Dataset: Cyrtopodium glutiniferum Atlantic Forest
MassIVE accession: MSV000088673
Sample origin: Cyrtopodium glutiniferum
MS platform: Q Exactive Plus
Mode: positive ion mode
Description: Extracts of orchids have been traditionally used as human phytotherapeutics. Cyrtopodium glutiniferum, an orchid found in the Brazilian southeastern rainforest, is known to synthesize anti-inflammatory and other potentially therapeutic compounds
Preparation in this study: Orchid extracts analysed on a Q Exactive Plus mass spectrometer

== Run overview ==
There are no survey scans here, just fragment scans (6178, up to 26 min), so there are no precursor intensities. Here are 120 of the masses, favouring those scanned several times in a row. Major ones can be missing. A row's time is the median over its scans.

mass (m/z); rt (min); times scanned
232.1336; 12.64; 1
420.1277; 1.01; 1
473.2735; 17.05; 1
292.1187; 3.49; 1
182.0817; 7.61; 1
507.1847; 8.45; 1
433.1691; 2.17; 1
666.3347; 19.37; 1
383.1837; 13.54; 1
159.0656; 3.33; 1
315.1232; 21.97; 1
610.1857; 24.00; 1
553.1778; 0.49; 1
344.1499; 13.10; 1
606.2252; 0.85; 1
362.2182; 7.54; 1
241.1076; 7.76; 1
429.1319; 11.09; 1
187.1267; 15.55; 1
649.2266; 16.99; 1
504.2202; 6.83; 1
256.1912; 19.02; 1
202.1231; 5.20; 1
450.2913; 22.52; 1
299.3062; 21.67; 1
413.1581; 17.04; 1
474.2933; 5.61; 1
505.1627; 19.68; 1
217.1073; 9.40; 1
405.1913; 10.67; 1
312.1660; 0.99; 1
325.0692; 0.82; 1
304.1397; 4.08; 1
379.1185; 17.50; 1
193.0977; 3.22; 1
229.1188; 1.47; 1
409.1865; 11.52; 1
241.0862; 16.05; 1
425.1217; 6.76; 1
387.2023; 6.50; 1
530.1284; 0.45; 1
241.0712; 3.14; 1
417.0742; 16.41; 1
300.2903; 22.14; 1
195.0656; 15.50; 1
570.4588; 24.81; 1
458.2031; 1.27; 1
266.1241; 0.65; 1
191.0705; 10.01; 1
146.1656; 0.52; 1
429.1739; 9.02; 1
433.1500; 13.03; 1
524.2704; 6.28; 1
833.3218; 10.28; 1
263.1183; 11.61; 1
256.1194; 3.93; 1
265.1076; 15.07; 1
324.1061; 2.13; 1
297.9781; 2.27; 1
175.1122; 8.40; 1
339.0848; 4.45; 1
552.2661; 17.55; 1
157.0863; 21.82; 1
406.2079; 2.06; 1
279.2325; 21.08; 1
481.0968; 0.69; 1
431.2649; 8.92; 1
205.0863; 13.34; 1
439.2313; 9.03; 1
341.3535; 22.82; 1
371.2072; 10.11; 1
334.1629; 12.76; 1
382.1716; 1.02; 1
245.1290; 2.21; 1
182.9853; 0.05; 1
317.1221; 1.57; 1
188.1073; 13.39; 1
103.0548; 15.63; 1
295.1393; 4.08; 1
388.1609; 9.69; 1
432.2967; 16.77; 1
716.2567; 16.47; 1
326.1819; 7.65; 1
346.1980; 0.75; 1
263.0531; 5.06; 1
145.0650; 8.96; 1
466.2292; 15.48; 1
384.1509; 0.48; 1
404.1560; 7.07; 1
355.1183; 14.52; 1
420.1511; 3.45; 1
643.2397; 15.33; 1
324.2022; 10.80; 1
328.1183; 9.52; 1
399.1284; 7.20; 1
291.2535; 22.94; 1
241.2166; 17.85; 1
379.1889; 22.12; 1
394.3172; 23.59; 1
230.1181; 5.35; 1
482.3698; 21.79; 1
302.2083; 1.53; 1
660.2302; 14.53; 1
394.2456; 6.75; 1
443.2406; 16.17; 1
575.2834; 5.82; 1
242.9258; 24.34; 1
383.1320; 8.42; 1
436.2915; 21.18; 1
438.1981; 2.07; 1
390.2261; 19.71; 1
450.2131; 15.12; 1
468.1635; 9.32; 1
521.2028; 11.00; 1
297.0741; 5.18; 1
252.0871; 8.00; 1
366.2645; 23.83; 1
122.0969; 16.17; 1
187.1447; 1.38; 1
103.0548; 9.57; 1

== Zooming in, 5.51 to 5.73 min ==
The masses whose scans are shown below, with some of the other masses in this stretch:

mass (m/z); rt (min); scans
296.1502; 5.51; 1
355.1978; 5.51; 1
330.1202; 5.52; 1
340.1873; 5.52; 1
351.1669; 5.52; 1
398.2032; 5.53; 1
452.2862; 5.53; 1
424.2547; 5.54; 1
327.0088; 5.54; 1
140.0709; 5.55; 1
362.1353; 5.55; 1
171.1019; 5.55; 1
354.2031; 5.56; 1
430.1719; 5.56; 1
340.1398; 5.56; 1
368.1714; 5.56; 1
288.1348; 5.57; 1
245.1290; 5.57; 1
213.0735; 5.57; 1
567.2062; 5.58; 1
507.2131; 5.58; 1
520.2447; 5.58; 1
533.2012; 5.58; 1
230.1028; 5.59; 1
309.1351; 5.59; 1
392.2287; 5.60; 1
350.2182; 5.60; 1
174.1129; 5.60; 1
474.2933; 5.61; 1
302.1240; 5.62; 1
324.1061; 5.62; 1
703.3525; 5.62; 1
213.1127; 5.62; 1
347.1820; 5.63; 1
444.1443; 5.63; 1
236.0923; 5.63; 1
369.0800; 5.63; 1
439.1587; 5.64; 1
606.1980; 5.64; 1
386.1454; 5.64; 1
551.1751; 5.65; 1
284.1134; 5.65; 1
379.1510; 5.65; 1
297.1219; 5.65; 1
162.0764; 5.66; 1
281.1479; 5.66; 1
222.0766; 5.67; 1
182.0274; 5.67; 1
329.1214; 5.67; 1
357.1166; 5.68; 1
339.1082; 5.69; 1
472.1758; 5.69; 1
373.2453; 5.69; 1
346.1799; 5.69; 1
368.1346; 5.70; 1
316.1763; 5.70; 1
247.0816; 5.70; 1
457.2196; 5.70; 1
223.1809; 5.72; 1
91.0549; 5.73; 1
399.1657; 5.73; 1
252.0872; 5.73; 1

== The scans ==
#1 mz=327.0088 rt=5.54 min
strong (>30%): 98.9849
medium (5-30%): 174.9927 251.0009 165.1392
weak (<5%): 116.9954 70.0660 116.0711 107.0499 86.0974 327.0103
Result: Ion formula probably C9H19Cl3O4P+.

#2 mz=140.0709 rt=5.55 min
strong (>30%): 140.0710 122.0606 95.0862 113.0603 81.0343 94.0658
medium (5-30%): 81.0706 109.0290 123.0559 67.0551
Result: The ion is C7H10NO2+. Estimated probability 0.99.

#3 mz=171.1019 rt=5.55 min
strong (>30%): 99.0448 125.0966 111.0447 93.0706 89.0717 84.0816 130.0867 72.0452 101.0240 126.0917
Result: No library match. Formula: undetermined. Mass differences fit CH2O2 to 125.0966. Fragments with one fitting formula: 130.0867 C6H12NO2+, 125.0966 C8H13O+, 111.0447 C6H7O2+, 99.0448 C5H7O2+, 93.0706 C7H9+.

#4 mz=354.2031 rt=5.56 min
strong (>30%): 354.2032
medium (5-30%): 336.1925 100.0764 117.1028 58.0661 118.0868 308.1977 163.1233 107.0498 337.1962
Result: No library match. Formula: undetermined. Mass differences fit H2O to 336.1925, CH2O2 to 308.1977. Fragments with one fitting formula: 118.0868 C5H12NO2+, 117.1028 C5H13N2O+, 107.0498 C7H7O+, 100.0764 C5H10NO+.

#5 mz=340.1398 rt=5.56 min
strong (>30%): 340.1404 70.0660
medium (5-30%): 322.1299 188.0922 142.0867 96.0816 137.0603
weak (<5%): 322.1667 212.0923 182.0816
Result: The ion is C16H22NO7+. Estimated probability 0.94.

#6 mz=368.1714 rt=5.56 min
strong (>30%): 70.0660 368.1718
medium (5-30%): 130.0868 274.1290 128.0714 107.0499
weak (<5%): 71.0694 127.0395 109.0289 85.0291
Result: Ion formula probably C18H26NO7+. Estimated probability 0.58.

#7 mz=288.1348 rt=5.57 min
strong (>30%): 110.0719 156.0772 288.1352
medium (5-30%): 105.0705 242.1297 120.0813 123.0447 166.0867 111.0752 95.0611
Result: The ion is C15H18N3O3+. Estimated probability 0.99. Likely class: Carboxylic acids and derivatives.

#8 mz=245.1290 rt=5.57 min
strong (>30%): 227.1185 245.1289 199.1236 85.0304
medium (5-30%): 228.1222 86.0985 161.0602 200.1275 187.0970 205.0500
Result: Ion formula probably C14H17N2O2+. This spectrum alone may not be enough to confirm it. Estimated probability 0.73.

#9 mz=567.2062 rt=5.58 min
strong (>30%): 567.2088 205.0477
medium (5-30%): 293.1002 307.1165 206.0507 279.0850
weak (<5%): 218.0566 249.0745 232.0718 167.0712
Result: Ion C25H36NaO13+, likely [M+Na]+ of C25H36O13; structure open. Estimated probability 0.95.

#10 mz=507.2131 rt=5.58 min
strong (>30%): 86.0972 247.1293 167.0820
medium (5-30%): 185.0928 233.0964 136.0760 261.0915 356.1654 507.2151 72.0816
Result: Ion C20H35N4O9S+, likely [M+H]+ of C20H34N4O9S; structure open. Estimated probability 1.00.

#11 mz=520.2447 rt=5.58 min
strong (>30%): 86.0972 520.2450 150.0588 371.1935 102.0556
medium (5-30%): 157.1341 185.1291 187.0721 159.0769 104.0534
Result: Ion C21H38N5O8S+, likely [M+H]+ of C21H37N5O8S; structure open. Estimated probability 1.00.

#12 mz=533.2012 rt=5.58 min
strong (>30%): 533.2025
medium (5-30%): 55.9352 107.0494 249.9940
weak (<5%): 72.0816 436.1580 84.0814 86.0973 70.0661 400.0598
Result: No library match. Formula: undetermined. Fragments with one fitting formula: 107.0494 C7H7O+, 86.0973 C5H12N+, 84.0814 C5H10N+, 72.0816 C4H10N+. Possible markers: 86.0973 (leucine or isoleucine immonium), 84.0814 (lysine or pipecolate immonium).

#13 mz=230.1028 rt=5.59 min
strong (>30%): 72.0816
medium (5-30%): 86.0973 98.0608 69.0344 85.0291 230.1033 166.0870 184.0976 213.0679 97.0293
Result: The ion is C10H16NO5+. Estimated probability 0.98.

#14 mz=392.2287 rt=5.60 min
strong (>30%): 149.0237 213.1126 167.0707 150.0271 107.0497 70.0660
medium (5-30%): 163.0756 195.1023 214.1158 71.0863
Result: Ion formula probably C18H34NO8+. This spectrum alone may not be enough to confirm it. Estimated probability 0.69.

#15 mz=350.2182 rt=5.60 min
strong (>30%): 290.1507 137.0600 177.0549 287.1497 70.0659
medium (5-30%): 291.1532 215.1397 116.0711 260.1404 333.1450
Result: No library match. Formula: undetermined. Fragments with one fitting formula: 116.0711 C5H10NO2+, 70.0659 C4H8N+. Possible markers: 70.0659 (proline immonium).

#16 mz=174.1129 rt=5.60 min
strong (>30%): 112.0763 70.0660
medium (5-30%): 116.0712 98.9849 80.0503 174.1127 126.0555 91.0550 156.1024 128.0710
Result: Tentatively CC(=O)CC(C)NC(C)C(=O)O or a related isomer (C8H15NO3, [M+H]+). Estimated probability 0.51.
Candidates for C8H15NO3 [M+H]+, with the chance of each:
  0.30 CC(=O)CC(C)NC(C)C(=O)O
  0.05 1-(1-hydroxypropyl)pyrrolidine-2-carboxylic acid, CCC(O)N1CCCC1C(=O)O
  0.65 none of these

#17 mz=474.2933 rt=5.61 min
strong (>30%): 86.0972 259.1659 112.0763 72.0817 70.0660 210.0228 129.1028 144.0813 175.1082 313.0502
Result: Ion formula probably C21H40N5O7+. This spectrum alone may not be enough to confirm it. Estimated probability 0.70.

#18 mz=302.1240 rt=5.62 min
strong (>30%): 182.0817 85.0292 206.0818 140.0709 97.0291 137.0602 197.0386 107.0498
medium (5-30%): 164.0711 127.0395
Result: Ion C13H20NO7+, likely [M+H]+ of C13H19NO7; structure open. Estimated probability 0.94.
Candidates for C13H19NO7 [M+H]+, with the chance of each:
  0.15 CCC1=C(C)C(=O)N(C2OC(CO)C(O)C(O)C2O)C1=O
  0.85 none of these

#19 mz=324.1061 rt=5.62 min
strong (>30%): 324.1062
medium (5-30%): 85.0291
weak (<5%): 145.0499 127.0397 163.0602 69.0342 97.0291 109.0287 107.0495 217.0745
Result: Comes out with scan 18, and the two masses fit one molecule, C13H19NO7, as [M+H]+ there and [M+Na]+ here. So this ion is probably C13H19NNaO7+.

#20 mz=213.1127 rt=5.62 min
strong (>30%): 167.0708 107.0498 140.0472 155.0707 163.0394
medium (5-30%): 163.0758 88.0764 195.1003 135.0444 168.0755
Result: Level 4: C11H17O4+.

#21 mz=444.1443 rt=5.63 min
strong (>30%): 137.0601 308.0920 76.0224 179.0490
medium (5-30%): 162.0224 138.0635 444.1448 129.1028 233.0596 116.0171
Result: Level 3: C18H25N3O8S | [M+H]+ | O=C(O)C(CCC(=O)NC(CS)C(=O)NCC(=O)O)NCc1ccc(O)c(OC)c1 or isomer

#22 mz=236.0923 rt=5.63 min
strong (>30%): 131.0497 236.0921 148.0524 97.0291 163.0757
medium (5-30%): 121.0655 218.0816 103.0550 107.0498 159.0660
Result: The ion is C12H14NO4+. Estimated probability 1.00.

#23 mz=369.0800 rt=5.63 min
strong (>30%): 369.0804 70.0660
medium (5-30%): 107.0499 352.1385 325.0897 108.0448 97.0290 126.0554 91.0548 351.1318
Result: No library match. Formula: undetermined. Fragments with one fitting formula: 126.0554 C6H8NO2+, 108.0448 C6H6NO+, 107.0499 C7H7O+, 97.0290 C5H5O2+, 70.0660 C4H8N+. Possible markers: 70.0660 (proline immonium).

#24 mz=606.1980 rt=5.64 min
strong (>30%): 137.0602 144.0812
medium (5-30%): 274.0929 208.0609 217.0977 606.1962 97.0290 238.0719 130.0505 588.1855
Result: Ion formula probably C24H36N3O13S+. Estimated probability 0.59.

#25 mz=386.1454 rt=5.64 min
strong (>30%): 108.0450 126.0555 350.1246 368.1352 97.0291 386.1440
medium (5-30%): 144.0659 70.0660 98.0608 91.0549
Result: Ion C17H24NO9+, likely [M+H]+ of C17H23NO9; structure open. Estimated probability 0.96.

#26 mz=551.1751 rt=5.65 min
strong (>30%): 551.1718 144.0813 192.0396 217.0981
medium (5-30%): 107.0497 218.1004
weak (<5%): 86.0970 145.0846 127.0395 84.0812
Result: Comes out with scan 10, and together they fit one molecule, C20H34N4O9S, as [M+H]+ there and [M+2Na-H]+ here. Going by this scan only: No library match. Formula: undetermined. Fragments with one fitting formula: 144.0813 C10H10N+, 107.0497 C7H7O+.

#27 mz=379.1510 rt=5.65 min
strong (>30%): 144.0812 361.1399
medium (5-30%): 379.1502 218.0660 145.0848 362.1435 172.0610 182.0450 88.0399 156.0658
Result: Ion C18H23N2O7+, likely [M+H]+ of C18H22N2O7; structure open. Estimated probability 0.96. Likely class: Indoles and derivatives.
Candidates for C18H22N2O7 [M+H]+, with the chance of each:
  0.06 O=C(CN1Cc2[nH]c3ccccc3c2CC1C(=O)O)C(O)C(O)C(O)CO (in silico)
  0.04 O=C(O)C1Cc2c([nH]c3ccccc23)CN1CC1(O)OC(CO)C(O)C1O (in silico)
  0.90 none of these

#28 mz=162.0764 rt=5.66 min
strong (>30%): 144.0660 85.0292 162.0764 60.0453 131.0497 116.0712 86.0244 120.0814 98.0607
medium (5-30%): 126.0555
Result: The ion is C6H12NO4+. Estimated probability 1.00.
Candidates, with the chance of each:
  0.11 2-amino-3,4,5,6-tetrahydroxyhexanal, NC(C=O)C(O)C(O)C(O)CO as [M+H-H2O]+
  0.05 Glucosamine, NC1C(O)OC(CO)C(O)C1O as [M+H-H2O]+
  0.03 3-amino-2,3-dideoxy-scyllo-inosose, NC1CC(=O)C(O)C(O)C1O as [M+H]+
  0.81 none of these

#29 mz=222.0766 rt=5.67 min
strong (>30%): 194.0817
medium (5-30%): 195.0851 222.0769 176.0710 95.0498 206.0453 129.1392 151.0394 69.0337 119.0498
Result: Ion C11H12NO4+, likely [M+H]+ of C11H11NO4; structure open. Estimated probability 0.85.

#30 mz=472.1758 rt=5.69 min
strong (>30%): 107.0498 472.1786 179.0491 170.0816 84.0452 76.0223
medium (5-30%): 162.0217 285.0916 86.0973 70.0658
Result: Ion C20H30N3O8S+, likely [M+H]+ of C20H29N3O8S; structure open. Estimated probability 0.91. Likely class: Carboxylic acids and derivatives.

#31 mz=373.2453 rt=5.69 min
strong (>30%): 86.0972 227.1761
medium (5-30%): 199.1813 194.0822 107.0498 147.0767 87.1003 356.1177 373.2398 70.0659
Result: Ion C17H33N4O5+, likely [M+H]+ of C17H32N4O5; structure open. Estimated probability 0.95. Likely class: Polypeptides.

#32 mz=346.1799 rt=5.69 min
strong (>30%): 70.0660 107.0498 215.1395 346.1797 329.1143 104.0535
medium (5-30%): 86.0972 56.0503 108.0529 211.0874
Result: Ion formula probably C15H28N3O4S+. Estimated probability 0.60.
Candidates for C15H27N3O4S [M+H]+, with the chance of each:
  0.18 Met-Pro-Val, CSCCC(N)C(=O)N1CCCC1C(=O)NC(C(=O)O)C(C)C
  0.10 Pro-Met-Val, CSCCC(NC(=O)C1CCCN1)C(=O)NC(C(=O)O)C(C)C
  0.05 CCCC(NC(=O)C1CCCN1C(=O)C(N)CCSC)C(=O)O (in silico)
  0.67 none of these

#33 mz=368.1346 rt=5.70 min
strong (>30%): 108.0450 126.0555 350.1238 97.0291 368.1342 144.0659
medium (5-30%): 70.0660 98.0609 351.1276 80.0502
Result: Appears at about the same time as scan 25, and together they fit one molecule, C17H23NO9, as [M+H]+ there and [M+H-H2O]+ here. That would make the ion C17H22NO8+.

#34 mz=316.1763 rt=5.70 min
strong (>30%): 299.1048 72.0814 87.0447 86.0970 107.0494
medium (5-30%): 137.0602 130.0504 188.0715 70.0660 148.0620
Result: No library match. Formula: undetermined. Fragments with one fitting formula: 130.0504 C5H8NO3+, 107.0494 C7H7O+, 87.0447 C4H7O2+, 86.0970 C5H12N+, 72.0814 C4H10N+. Possible markers: 86.0970 (leucine or isoleucine immonium).

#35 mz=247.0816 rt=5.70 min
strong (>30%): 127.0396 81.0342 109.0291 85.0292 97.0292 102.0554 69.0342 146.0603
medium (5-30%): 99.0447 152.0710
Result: The ion is C10H15O7+. Estimated probability 1.00.

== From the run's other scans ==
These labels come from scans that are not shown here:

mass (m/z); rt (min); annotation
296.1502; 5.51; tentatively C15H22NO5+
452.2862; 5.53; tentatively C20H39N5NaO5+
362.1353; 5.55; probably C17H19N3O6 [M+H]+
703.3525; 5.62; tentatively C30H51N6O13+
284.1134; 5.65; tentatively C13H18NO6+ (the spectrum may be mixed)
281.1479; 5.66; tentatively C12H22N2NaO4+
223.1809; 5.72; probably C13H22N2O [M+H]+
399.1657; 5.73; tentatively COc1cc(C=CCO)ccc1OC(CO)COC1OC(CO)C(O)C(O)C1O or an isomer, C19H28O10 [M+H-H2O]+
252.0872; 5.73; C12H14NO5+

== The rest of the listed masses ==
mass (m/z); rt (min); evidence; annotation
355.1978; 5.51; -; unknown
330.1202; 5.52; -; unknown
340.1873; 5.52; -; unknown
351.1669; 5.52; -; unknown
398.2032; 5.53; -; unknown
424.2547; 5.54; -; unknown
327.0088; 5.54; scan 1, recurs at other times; tentatively C9H19Cl3O4P+ (perhaps background, or a peak's tail)
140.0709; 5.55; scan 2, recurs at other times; C7H10NO2+ (perhaps background, or a peak's tail)
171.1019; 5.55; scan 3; unknown
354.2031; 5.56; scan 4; unknown
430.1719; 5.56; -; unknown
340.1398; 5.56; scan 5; C16H22NO7+
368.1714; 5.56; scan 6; tentatively C18H26NO7+
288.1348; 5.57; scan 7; C15H18N3O3+
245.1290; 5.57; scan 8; tentatively C14H17N2O2+
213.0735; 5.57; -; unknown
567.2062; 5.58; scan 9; probably C25H36O13 [M+Na]+
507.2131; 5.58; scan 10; probably C20H34N4O9S [M+H]+
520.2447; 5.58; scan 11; probably C21H37N5O8S [M+H]+
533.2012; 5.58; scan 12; unknown
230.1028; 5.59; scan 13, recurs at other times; C10H16NO5+ (perhaps background, or a peak's tail)
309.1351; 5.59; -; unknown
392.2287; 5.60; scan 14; tentatively C18H34NO8+
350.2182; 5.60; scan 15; unknown
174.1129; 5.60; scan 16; tentatively CC(=O)CC(C)NC(C)C(=O)O or an isomer, C8H15NO3 [M+H]+
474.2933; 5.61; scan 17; tentatively C21H40N5O7+
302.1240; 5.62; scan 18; probably C13H19NO7 [M+H]+
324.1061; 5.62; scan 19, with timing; probably [M+Na]+ of the molecule that gives 302.1240 (C13H19NO7)
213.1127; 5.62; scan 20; C11H17O4+
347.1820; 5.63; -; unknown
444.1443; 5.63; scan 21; tentatively COc1cc(CNC(CCC(=O)NC(CS)C(=O)NCC(=O)O)C(=O)O)ccc1O or an isomer, C18H25N3O8S [M+H]+
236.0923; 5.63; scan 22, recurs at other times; C12H14NO4+ (perhaps background, or a peak's tail)
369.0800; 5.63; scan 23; unknown
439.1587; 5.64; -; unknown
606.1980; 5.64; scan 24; tentatively C24H36N3O13S+
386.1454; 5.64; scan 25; probably C17H23NO9 [M+H]+
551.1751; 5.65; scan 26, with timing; probably [M+2Na-H]+ of the molecule that gives 507.2131 (C20H34N4O9S)
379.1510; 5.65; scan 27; probably C18H22N2O7 [M+H]+
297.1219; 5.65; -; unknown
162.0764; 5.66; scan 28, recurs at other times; C6H12NO4+ (perhaps background, or a peak's tail)
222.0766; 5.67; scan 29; probably C11H11NO4 [M+H]+
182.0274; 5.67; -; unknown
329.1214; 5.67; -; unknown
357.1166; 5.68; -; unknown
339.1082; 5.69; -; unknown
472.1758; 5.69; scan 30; probably C20H29N3O8S [M+H]+
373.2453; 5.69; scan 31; probably C17H32N4O5 [M+H]+
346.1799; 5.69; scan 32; tentatively C15H28N3O4S+
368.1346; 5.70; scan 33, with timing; probably [M+H-H2O]+ of the molecule that gives 386.1454 (C17H23NO9)
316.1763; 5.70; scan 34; unknown
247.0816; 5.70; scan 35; C10H15O7+
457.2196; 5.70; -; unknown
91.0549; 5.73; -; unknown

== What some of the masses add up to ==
- At 5.58 min, 2 masses probably come from one molecule, C20H34N4O9S: 507.2131 [M+H]+ and 551.1751 [M+2Na-H]+.
- At 5.62 min, 2 masses probably come from one molecule, C13H19NO7: 302.1240 [M+H]+ and 324.1061 [M+Na]+.
- At 5.64 min, 2 masses probably come from one molecule, C17H23NO9: 386.1454 [M+H]+ and 368.1346 [M+H-H2O]+.